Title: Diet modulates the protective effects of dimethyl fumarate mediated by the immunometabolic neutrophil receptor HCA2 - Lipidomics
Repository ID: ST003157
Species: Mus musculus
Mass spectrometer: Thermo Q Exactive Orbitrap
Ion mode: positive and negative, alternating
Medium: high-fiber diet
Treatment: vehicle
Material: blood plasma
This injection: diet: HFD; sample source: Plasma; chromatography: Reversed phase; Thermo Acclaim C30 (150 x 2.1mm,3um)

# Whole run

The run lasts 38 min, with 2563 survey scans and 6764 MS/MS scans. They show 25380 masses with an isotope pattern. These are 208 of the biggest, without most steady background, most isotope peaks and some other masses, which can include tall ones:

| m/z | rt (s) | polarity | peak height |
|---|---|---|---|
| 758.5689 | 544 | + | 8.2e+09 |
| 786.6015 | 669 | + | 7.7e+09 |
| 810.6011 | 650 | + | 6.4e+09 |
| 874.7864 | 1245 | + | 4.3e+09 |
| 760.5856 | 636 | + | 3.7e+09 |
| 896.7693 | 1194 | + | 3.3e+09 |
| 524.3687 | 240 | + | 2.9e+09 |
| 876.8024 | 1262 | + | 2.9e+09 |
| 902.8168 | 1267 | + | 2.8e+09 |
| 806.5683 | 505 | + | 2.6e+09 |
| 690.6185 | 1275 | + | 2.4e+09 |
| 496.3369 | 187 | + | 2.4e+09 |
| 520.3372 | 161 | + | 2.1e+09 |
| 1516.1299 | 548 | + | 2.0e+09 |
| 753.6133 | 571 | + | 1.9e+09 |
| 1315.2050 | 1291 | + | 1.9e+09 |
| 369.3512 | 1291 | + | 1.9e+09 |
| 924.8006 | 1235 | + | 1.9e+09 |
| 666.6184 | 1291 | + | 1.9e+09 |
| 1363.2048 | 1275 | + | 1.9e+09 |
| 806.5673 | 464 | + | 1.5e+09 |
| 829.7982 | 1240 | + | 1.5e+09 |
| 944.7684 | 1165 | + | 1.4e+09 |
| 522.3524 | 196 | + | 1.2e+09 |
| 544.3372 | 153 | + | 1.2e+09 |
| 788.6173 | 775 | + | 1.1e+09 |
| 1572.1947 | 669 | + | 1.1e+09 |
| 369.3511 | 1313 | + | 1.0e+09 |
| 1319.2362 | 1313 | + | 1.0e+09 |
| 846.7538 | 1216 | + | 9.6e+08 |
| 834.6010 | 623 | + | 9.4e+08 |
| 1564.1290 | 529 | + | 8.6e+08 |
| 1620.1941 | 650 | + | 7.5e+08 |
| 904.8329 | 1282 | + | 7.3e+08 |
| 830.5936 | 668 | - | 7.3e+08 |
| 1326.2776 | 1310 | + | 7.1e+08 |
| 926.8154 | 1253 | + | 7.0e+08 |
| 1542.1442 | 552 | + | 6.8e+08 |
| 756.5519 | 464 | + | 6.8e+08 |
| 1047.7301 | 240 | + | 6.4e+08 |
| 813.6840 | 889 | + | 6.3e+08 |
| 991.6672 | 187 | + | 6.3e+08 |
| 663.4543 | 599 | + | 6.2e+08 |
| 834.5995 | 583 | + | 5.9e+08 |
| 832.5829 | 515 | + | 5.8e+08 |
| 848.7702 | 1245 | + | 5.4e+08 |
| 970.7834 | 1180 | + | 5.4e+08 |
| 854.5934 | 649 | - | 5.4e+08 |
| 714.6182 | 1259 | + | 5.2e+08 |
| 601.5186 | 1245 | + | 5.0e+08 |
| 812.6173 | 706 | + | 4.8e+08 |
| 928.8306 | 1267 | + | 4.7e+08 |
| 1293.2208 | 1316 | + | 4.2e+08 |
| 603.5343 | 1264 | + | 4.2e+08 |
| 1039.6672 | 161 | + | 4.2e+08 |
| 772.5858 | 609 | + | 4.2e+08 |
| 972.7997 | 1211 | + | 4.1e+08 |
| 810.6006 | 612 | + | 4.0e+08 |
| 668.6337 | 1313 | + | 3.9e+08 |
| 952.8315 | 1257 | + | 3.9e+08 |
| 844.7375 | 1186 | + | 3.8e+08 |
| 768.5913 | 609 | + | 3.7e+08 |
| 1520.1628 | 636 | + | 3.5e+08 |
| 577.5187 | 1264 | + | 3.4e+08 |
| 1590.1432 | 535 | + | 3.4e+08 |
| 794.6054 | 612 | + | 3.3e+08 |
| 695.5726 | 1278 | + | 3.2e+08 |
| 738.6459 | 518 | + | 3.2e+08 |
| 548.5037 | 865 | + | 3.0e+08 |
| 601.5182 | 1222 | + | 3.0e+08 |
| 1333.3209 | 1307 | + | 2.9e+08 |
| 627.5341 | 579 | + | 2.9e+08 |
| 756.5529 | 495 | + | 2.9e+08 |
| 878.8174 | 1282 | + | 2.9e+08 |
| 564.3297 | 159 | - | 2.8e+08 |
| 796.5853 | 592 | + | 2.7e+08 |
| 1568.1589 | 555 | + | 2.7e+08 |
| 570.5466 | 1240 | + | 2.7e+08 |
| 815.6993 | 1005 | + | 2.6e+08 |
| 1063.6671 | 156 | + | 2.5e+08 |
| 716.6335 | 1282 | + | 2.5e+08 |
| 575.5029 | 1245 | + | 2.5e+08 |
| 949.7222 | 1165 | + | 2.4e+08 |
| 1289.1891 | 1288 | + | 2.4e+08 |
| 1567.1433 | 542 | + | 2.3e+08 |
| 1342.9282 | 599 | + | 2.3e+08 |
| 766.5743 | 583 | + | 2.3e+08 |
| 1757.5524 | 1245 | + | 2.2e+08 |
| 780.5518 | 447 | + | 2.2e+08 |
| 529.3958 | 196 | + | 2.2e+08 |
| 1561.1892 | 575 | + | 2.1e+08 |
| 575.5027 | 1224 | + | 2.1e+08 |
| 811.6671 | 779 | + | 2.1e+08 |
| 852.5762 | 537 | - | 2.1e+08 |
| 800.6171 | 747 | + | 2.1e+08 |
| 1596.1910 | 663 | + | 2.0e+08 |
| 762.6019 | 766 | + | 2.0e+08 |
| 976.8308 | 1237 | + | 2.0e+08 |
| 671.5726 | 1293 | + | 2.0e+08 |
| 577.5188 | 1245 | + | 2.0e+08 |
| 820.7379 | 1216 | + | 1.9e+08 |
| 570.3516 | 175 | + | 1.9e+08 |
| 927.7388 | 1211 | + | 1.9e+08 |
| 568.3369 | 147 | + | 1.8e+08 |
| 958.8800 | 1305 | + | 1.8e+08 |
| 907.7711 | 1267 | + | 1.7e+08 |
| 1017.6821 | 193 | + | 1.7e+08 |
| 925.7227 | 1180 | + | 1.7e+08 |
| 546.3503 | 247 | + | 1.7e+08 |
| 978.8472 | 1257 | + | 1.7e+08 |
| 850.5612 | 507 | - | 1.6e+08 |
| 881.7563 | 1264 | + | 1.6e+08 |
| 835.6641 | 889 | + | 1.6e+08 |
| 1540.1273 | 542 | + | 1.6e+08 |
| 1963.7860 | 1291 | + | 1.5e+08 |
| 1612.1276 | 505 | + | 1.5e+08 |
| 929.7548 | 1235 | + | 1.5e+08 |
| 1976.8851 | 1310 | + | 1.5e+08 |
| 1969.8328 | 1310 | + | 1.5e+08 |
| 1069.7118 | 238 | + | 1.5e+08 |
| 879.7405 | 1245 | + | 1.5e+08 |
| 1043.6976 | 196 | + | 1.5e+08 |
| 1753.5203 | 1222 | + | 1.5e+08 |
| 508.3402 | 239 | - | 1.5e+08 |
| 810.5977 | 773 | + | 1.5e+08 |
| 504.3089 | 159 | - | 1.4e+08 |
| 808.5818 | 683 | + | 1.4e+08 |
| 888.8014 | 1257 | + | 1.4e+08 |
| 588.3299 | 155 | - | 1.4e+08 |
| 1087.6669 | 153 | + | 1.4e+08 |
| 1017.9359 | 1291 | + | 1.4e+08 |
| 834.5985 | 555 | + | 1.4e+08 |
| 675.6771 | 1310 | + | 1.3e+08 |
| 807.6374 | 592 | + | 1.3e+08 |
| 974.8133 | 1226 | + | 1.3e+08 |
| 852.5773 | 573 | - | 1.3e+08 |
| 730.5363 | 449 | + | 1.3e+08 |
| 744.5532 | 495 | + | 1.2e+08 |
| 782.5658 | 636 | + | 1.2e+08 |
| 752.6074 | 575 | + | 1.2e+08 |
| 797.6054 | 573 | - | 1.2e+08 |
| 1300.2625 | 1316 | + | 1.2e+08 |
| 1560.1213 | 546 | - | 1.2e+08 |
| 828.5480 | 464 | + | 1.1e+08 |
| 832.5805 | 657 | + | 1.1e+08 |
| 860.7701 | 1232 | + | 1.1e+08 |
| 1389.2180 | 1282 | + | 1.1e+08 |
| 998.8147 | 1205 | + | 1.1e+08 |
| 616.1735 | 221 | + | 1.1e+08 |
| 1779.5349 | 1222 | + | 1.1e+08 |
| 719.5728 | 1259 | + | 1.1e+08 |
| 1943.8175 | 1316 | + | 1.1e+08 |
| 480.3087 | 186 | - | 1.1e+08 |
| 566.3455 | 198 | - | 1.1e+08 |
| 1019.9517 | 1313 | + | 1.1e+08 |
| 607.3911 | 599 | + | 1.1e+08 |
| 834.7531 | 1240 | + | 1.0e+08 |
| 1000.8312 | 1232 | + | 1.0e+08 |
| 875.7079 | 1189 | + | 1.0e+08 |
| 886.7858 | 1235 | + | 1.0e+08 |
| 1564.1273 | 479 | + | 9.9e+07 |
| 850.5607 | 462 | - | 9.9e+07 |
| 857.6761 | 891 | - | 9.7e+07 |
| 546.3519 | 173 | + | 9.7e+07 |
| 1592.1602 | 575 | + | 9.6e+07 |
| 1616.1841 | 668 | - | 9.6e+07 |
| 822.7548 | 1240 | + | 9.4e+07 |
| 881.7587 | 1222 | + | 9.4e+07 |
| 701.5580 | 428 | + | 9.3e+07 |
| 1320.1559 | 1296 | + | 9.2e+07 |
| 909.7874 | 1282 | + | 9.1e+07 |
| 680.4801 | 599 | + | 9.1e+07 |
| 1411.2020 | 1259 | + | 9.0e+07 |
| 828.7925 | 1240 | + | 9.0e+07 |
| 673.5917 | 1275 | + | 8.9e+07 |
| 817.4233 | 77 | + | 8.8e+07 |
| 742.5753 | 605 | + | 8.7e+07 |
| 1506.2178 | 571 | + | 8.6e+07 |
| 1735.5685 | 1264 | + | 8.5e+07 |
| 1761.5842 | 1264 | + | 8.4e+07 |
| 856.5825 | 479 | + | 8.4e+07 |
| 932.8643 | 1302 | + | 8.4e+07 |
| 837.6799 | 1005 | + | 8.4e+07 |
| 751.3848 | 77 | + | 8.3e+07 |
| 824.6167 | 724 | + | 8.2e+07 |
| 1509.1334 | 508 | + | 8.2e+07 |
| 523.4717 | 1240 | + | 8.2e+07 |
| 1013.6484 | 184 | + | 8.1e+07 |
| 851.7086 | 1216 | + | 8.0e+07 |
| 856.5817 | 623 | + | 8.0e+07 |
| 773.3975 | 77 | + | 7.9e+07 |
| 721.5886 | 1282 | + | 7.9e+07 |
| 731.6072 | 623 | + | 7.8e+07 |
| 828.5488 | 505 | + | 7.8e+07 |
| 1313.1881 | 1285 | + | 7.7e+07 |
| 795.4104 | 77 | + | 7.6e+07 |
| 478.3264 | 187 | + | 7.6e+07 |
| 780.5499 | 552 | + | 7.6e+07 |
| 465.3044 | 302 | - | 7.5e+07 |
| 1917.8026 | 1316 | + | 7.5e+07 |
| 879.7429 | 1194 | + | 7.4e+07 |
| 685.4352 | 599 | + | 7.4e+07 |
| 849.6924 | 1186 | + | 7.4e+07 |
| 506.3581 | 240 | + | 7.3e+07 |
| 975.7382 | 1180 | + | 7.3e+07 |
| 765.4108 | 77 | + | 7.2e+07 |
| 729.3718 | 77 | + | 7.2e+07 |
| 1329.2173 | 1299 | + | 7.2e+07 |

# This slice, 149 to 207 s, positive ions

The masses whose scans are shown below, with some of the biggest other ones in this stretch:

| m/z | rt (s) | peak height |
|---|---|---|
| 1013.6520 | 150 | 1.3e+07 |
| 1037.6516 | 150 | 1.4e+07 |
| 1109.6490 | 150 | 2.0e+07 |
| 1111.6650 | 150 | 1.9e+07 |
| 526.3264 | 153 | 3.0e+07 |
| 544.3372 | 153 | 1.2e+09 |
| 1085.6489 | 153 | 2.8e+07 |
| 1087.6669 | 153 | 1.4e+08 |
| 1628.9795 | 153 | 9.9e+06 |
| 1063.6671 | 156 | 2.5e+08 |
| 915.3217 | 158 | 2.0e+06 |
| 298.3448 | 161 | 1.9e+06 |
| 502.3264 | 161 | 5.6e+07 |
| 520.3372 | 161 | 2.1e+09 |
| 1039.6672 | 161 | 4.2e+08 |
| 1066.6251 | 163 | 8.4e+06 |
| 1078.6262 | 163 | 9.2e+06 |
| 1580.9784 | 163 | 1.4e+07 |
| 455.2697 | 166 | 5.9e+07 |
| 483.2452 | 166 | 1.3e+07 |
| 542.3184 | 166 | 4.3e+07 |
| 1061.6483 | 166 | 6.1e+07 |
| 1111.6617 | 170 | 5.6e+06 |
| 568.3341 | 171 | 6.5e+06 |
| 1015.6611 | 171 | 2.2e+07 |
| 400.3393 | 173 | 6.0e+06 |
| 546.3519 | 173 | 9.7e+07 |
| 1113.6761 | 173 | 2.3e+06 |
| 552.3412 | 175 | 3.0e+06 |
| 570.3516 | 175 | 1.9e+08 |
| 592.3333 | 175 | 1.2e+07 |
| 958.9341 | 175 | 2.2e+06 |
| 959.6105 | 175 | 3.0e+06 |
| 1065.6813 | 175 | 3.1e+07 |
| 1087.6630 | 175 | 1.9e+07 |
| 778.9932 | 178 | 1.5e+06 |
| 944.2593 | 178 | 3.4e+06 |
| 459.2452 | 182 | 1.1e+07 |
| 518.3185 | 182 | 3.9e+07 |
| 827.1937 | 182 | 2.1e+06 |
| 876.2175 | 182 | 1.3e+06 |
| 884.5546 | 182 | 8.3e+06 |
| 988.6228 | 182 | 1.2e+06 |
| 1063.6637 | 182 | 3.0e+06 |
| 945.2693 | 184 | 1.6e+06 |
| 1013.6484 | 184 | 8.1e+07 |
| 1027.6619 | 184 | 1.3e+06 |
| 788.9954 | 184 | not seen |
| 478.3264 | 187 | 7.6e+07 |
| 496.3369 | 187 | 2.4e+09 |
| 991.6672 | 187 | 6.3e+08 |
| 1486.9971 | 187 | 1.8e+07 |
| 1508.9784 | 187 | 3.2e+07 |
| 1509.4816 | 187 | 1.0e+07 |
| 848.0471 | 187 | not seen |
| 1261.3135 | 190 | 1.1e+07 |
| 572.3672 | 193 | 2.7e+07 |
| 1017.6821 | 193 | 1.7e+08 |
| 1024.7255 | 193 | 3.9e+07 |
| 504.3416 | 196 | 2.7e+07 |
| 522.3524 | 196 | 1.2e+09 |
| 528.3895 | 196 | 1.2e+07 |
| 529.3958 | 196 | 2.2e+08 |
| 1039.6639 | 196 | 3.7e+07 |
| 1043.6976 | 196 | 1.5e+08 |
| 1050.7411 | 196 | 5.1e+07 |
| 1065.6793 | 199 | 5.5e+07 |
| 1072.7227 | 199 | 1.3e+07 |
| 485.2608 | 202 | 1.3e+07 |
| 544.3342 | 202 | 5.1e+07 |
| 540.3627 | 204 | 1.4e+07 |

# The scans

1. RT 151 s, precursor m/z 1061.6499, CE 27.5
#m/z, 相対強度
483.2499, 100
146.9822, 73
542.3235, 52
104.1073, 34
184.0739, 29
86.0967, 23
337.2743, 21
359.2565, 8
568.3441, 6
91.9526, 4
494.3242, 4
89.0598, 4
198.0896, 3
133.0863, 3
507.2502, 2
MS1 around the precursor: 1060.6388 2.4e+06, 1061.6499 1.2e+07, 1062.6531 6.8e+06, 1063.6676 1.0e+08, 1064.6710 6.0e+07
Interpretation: The ion is C52H100N2NaO14P2+. Confidence 0.90.
Peaks:
- 146.9822 C2H5NaO4P+
- 104.1073 C5H14NO+
- 86.0967 C5H12N+

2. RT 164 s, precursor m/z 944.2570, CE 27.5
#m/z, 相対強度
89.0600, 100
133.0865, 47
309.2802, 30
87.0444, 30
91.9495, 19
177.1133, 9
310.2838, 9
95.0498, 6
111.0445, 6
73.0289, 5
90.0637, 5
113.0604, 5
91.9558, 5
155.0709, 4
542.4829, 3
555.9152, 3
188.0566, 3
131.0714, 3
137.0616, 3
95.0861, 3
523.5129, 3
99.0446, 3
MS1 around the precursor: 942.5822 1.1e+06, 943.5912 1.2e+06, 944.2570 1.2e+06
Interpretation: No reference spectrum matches. Formula: undetermined. Small ions: 89.0600 C4H9O2+, 87.0444 C4H7O2+, 73.0289 C3H5O2+.

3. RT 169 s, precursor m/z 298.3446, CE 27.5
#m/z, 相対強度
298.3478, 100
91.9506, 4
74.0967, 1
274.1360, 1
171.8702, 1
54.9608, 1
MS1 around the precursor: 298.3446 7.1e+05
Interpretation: Ion formula probably C20H44N+. This scan alone may not settle the call.

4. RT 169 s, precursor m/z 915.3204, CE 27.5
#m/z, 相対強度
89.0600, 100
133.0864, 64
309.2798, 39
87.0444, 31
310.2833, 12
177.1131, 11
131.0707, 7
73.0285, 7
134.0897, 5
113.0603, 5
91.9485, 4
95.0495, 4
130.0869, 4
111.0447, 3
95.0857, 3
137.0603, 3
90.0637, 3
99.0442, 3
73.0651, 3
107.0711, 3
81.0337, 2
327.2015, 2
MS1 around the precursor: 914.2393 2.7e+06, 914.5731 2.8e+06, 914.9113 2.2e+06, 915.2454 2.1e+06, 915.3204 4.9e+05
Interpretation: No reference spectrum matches. Formula: undetermined. Small ions: 89.0600 C4H9O2+, 87.0444 C4H7O2+, 73.0285 C3H5O2+. The spectrum may be mixed.

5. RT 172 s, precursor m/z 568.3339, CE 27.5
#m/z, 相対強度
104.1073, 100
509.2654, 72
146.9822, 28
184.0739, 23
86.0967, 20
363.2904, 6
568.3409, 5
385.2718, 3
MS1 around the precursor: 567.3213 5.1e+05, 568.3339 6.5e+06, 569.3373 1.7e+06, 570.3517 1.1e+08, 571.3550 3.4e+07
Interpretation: C28H52NNaO7P+; most likely C28H52NO7P as [M+Na]+. No structure assigned. Confidence 0.93. Likely class: Glycerophospholipids.
Peaks:
- 568.3409 C28H52NNaO7P+ precursor
- 509.2654 C25H43NaO7P+ loss of C3H9N
- 146.9822 C2H5NaO4P+
- 104.1073 C5H14NO+
- 86.0967 C5H12N+

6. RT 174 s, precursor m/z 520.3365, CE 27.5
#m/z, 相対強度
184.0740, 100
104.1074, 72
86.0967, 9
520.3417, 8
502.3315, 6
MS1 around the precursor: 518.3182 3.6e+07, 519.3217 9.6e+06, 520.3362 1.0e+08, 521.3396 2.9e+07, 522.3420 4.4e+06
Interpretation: Level 3: LPC 18:2 | C26H50NO7P | [M+H]+.
Peaks:
- 520.3417 C26H51NO7P+ precursor
- 502.3315 C26H49NO6P+ loss of H2O
- 184.0740 C5H15NO4P+
- 104.1074 C5H14NO+
- 86.0967 C5H12N+

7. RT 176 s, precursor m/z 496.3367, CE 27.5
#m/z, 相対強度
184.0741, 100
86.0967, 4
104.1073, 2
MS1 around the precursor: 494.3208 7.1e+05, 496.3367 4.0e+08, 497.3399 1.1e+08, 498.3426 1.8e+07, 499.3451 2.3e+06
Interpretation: The ion is C24H51NO7P+. Confidence 0.99.
Peaks:
- 184.0741 C5H15NO4P+

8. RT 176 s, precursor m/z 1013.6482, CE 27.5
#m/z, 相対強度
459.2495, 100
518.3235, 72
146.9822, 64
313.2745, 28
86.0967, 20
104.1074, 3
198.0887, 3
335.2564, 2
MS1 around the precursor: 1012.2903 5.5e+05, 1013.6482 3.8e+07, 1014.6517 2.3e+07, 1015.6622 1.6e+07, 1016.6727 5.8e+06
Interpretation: Comes out with scan 7, and together they fit one molecule, C24H50NO7P, as [M+H]+ there and [2M+Na]+ here. The ion is then C48H100N2NaO14P2+.
Peaks:
- 146.9822 C2H5NaO4P+
- 86.0967 C5H12N+

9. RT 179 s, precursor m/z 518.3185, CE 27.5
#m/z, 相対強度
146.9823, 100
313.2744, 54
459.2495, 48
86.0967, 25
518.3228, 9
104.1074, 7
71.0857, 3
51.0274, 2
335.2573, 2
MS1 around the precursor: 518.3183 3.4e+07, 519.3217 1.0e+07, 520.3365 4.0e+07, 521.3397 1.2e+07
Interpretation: The ion is C24H50NNaO7P+. Confidence 1.00.
Peaks:
- 518.3228 C24H50NNaO7P+ precursor
- 459.2495 C21H41NaO7P+ loss of C3H9N
- 313.2744 C19H37O3+
- 146.9823 C2H5NaO4P+
- 104.1074 C5H14NO+
- 86.0967 C5H12N+

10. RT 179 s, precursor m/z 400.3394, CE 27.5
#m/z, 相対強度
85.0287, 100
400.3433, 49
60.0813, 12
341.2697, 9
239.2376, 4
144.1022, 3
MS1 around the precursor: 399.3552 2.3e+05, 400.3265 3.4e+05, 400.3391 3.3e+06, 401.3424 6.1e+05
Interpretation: The ion is C23H46NO4+. Confidence 1.00. Likely class: Fatty Acyls.
Peaks:
- 400.3433 C23H46NO4+ precursor
- 341.2697 C20H37O4+ loss of C3H9N
- 85.0287 C4H5O2+
- 60.0813 C3H10N+

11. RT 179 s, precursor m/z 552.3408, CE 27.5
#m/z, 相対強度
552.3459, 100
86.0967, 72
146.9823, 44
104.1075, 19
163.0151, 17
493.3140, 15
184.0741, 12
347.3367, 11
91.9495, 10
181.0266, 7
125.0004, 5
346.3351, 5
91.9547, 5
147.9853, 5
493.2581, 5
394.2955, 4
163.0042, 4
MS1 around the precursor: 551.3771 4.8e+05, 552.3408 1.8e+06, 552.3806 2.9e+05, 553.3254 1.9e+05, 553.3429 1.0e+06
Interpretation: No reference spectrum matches. Formula: undetermined. Small ions: 104.1075 C5H14NO+, 86.0967 C5H12N+.

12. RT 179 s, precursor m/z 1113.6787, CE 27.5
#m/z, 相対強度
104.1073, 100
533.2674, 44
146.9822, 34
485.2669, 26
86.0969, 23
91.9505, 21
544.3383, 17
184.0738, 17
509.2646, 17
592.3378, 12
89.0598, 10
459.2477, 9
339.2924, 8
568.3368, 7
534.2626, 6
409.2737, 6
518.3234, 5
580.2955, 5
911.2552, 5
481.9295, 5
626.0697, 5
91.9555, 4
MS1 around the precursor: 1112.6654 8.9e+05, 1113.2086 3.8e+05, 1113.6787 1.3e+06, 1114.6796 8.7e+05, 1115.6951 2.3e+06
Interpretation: Appears at about the same time as scan 5, and together they fit one molecule, C28H52NO7P, as [M+Na]+ there and [2M+Na]+ here. A weak lead: LPC 20:3, C28H52NO7P, [2M+Na]+. Another ion of the same compound would help confirm this. Confidence 0.59.
Peaks:
- 146.9822 C2H5NaO4P+
- 104.1073 C5H14NO+
- 86.0969 C5H12N+

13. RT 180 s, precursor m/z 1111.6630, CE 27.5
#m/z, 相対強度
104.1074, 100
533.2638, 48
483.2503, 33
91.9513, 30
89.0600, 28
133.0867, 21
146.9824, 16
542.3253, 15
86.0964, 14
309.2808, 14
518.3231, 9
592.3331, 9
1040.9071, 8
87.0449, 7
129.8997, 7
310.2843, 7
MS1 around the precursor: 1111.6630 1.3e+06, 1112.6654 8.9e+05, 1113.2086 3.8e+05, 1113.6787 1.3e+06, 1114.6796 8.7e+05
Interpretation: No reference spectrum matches. Formula: undetermined. Small ions: 104.1074 C5H14NO+, 89.0600 C4H9O2+, 87.0449 C4H7O2+, 86.0964 C5H12N+.

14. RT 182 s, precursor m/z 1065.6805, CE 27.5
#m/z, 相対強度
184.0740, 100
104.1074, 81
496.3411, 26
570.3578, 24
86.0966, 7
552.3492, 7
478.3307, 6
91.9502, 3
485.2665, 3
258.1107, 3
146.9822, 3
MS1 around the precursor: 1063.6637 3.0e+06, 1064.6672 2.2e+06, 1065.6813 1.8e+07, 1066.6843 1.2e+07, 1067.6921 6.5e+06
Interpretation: A weak lead: LPC 18:1, C26H52NO7P, [2M+Na]+. Another ion of the same compound would help confirm this. Confidence 0.69.
Peaks:
- 104.1074 C5H14NO+
- 86.0966 C5H12N+

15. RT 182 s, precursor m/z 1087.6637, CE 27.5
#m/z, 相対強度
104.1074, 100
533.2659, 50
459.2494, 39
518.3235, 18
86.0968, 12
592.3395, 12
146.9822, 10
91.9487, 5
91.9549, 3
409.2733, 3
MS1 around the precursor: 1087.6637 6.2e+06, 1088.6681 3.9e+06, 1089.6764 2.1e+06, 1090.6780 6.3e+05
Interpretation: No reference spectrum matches. Formula: undetermined. Small ions: 104.1074 C5H14NO+, 86.0968 C5H12N+.

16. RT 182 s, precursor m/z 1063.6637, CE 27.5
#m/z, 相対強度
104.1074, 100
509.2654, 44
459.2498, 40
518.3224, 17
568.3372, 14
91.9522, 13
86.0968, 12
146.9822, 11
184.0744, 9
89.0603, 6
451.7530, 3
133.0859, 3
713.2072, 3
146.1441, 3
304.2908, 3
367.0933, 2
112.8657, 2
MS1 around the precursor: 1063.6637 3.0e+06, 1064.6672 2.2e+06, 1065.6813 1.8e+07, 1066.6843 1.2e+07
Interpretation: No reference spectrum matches. Formula: undetermined. Small ions: 104.1074 C5H14NO+, 89.0603 C4H9O2+, 86.0968 C5H12N+.

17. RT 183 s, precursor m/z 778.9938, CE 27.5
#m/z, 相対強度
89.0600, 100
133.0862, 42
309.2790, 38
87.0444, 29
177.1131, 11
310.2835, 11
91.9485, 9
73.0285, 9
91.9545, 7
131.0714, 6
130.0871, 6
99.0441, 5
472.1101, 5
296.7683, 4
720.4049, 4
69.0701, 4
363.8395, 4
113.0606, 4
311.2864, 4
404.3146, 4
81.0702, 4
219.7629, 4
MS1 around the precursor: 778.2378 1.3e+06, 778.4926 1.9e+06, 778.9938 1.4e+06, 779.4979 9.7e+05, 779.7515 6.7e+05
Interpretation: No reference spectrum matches. Formula: undetermined. Small ions: 89.0600 C4H9O2+, 87.0444 C4H7O2+, 73.0285 C3H5O2+.

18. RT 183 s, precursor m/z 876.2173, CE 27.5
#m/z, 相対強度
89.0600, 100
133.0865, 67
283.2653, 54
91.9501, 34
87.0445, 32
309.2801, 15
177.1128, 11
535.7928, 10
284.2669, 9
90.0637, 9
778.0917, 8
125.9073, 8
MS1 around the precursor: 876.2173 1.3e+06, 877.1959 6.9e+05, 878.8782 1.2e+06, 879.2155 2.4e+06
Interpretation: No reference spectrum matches. Formula: undetermined. Small ions: 89.0600 C4H9O2+, 87.0445 C4H7O2+.

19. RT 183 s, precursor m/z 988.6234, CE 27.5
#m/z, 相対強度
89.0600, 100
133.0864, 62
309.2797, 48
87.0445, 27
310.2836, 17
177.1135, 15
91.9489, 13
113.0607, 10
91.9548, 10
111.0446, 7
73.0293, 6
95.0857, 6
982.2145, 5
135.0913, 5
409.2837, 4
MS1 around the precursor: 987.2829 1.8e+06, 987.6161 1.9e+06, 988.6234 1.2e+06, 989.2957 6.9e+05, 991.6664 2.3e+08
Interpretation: Ion formula probably C44H94NO22+. Confidence 0.52.
Candidates for C44H90O22 [M+NH4]+, with the chance of each:
- 0.08 OCCOCCOCCOCCOCCOCCOCCOCCOCCOCCOCCCCOCCOCCOCCOCCOCCOCCOCCOCCOCCOCCO
- 0.08 CCOCCOCCOCCOCCOCCOCCOCCOCCOCCOCCOCCOCCOCCOCCOCCOCCOCCOCCOCCOCCOCCO (in silico)
- 0.84 something else
Peaks:
- 309.2797 C20H37O2+
- 177.1135 C8H17O4+
- 133.0864 C6H13O3+
- 113.0607 C6H9O2+
- 111.0446 C6H7O2+
- 95.0857 C7H11+
- 89.0600 C4H9O2+
- 87.0445 C4H7O2+
- 73.0293 C3H5O2+

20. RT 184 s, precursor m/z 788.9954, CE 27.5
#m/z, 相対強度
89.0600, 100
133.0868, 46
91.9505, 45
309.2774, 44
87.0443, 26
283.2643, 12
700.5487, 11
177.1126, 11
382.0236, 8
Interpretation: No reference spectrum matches. Formula: undetermined. Small ions: 89.0600 C4H9O2+, 87.0443 C4H7O2+.

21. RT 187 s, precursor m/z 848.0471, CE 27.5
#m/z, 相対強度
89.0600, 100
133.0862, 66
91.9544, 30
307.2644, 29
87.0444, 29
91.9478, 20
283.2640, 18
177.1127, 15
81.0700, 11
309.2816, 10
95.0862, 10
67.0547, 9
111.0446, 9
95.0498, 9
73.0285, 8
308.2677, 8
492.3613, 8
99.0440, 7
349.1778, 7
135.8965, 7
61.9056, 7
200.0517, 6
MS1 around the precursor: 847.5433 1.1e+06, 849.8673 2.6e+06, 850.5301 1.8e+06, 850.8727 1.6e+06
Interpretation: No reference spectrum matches. Formula: undetermined. Small ions: 95.0862 C7H11+, 89.0600 C4H9O2+, 87.0444 C4H7O2+, 81.0700 C6H9+, 73.0285 C3H5O2+, 67.0547 C5H7+.

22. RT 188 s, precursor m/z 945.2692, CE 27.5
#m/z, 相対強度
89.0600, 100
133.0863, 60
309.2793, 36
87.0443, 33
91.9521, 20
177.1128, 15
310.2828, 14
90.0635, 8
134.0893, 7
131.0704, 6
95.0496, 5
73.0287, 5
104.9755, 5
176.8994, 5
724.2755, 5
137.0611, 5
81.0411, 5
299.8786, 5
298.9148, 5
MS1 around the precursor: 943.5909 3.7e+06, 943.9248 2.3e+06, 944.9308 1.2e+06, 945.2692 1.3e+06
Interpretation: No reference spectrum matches. Formula: undetermined. Small ions: 89.0600 C4H9O2+, 87.0443 C4H7O2+, 73.0287 C3H5O2+.

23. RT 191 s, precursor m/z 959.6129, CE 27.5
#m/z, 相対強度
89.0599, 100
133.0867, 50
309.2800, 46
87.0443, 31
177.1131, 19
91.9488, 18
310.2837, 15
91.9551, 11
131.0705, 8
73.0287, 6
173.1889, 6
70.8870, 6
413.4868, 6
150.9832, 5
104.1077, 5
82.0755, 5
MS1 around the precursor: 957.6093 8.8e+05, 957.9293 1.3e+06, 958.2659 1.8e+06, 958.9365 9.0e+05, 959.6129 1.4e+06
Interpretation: Probably LPE 18:1, C23H46NO7P, as [2M+H]+. Another ion of the same compound would help confirm this. Confidence 0.71.
Peaks:
- 309.2800 C20H37O2+
- 177.1131 C8H17O4+
- 133.0867 C6H13O3+
- 131.0705 C6H11O3+
- 104.1077 C5H14NO+
- 89.0599 C4H9O2+
- 87.0443 C4H7O2+
- 73.0287 C3H5O2+

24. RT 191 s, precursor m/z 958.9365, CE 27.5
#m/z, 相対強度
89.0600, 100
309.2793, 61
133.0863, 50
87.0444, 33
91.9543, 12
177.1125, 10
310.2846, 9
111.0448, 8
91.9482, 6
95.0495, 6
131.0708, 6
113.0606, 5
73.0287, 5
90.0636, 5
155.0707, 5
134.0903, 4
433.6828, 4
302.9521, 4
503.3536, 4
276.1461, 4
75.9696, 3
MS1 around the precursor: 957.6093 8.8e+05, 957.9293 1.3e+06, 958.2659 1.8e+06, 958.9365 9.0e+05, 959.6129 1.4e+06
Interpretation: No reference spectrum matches. Formula: undetermined. Small ions: 89.0600 C4H9O2+, 87.0444 C4H7O2+, 73.0287 C3H5O2+.

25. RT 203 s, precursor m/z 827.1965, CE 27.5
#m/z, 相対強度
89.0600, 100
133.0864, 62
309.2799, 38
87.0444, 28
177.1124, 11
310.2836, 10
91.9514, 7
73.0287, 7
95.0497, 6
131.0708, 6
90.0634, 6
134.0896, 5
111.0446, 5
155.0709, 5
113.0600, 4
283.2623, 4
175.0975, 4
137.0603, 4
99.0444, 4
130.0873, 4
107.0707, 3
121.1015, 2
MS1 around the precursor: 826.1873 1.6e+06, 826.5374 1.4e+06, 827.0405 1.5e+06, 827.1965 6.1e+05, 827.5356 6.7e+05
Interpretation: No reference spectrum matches. Formula: undetermined. Small ions: 89.0600 C4H9O2+, 87.0444 C4H7O2+, 73.0287 C3H5O2+. The spectrum may be mixed.

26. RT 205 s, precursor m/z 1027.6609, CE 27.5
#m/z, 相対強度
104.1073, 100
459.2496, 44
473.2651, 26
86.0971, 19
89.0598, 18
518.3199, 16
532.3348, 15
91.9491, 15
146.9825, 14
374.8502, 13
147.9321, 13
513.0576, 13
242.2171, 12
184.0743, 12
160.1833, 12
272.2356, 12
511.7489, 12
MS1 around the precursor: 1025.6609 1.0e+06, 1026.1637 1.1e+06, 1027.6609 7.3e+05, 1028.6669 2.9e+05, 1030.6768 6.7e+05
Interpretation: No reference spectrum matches. Formula: undetermined. Small ions: 104.1073 C5H14NO+, 89.0598 C4H9O2+, 86.0971 C5H12N+.

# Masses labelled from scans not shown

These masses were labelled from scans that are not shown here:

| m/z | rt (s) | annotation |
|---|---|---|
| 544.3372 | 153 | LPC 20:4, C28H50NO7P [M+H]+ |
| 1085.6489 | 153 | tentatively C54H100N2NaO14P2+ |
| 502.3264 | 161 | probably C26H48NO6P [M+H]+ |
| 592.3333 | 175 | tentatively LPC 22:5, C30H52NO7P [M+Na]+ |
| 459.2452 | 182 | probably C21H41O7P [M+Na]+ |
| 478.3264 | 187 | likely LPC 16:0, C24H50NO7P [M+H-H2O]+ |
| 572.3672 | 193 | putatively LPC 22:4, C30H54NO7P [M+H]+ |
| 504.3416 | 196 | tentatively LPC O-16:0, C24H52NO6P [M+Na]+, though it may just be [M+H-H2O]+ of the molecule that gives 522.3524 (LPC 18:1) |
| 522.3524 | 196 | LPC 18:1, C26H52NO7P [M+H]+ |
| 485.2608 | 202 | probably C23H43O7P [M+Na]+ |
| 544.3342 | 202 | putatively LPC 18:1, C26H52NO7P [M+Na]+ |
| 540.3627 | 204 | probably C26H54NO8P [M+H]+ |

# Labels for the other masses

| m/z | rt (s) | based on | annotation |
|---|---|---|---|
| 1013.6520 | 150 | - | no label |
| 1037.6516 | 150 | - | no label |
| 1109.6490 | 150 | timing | probably [2M+Na]+ of the molecule that gives 544.3372 (LPC 20:4) |
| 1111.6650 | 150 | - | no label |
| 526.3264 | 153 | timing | probably [M+H-H2O]+ of the molecule that gives 544.3372 (LPC 20:4) |
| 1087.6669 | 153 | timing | probably [2M+H]+ of the molecule that gives 544.3372 (LPC 20:4) |
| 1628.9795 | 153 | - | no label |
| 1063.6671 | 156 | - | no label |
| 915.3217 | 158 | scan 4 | no label |
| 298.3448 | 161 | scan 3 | tentatively C20H44N+ |
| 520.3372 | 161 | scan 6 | LPC 18:2, C26H50NO7P [M+H]+ |
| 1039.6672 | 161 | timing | probably [2M+H]+ of the molecule that gives 520.3372 (LPC 18:2) |
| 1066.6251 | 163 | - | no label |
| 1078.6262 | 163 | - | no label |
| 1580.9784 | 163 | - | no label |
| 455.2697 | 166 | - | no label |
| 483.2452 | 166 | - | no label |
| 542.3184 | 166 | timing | probably [M+Na]+ of the molecule that gives 520.3372 (LPC 18:2) |
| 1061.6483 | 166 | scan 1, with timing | probably [2M+Na]+ of the molecule that gives 520.3372 (LPC 18:2) |
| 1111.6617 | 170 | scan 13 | no label |
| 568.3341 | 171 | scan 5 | probably C28H52NO7P [M+Na]+ |
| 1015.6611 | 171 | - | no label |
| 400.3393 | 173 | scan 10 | C23H46NO4+ |
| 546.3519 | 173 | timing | probably [M+H]+ of the molecule that gives 568.3341 (C28H52NO7P) |
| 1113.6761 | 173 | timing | probably [2M+Na]+ of the molecule that gives 568.3341 (C28H52NO7P) |
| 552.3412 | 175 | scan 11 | no label |
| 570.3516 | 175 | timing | probably [M+H]+ of the molecule that gives 592.3333 (tentatively LPC 22:5) |
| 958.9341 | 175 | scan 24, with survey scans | probably an isotope peak of 957.9305 |
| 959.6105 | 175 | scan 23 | likely LPE 18:1, C23H46NO7P [2M+H]+ |
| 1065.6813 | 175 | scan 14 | tentatively LPC 18:1, C26H52NO7P [2M+Na]+ |
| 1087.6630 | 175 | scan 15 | no label |
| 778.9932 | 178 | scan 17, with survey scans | probably an isotope peak of 777.9871 |
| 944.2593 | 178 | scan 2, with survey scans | probably an isotope peak of 943.2562 |
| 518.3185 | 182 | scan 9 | C24H50NNaO7P+, which with 496.3369 fits [M+Na]+ of C24H50NO7P |
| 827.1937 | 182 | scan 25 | no label |
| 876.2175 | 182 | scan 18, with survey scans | probably an isotope peak of 875.8829 |
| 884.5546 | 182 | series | likely an ethoxylated polymer, in a series with steps of C2H4O |
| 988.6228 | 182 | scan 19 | tentatively C44H94NO22+ |
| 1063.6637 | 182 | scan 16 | no label |
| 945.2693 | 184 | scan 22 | no label |
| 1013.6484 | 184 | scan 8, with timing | probably [2M+Na]+ of the molecule that gives 478.3264 (likely LPC 16:0) |
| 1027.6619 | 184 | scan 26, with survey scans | probably an isotope peak of 1026.6554 |
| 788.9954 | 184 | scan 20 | no label |
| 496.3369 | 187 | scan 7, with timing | probably [M+H]+ of the molecule that gives 518.3185 (C24H50NO7P) |
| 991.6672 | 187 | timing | probably [2M+H]+ of the molecule that gives 478.3264 (likely LPC 16:0) |
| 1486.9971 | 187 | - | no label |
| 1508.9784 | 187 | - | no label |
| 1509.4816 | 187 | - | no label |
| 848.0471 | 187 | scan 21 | no label |
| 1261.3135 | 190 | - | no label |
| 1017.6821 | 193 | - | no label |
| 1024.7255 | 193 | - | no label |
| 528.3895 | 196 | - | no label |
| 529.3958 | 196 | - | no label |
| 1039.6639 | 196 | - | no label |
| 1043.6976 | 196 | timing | probably [2M+H]+ of the molecule that gives 522.3524 (LPC 18:1) |
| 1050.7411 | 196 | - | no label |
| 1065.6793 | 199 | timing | probably [2M+Na]+ of the molecule that gives 522.3524 (LPC 18:1) |
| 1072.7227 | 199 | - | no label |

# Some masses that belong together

- At 153 s, 4 masses probably come from one molecule, LPC 20:4 (C28H50NO7P): 544.3372 [M+H]+, 526.3264 [M+H-H2O]+, 1087.6669 [2M+H]+ and 1109.6490 [2M+Na]+.
- At 161 s, 4 masses probably come from one molecule, LPC 18:2 (C26H50NO7P): 520.3372 [M+H]+, 542.3184 [M+Na]+, 1039.6672 [2M+H]+ and 1061.6483 [2M+Na]+.
- At 171 s, 3 masses probably come from one molecule, C28H52NO7P: 568.3341 [M+Na]+, 546.3519 [M+H]+ and 1113.6761 [2M+Na]+.
- At 175 s, 2 masses probably come from one molecule, tentatively LPC 22:5 (C30H52NO7P): 592.3333 [M+Na]+ and 570.3516 [M+H]+.
- At 182 s, 2 masses probably come from one molecule, C24H50NO7P: 518.3185 [M+Na]+ and 496.3369 [M+H]+.
- At 187 s, 3 masses probably come from one molecule, likely LPC 16:0 (C24H50NO7P): 478.3264 [M+H-H2O]+, 991.6672 [2M+H]+ and 1013.6484 [2M+Na]+.
- At 196 s, 3 masses probably come from one molecule, LPC 18:1 (C26H52NO7P): 522.3524 [M+H]+, 1043.6976 [2M+H]+ and 1065.6793 [2M+Na]+.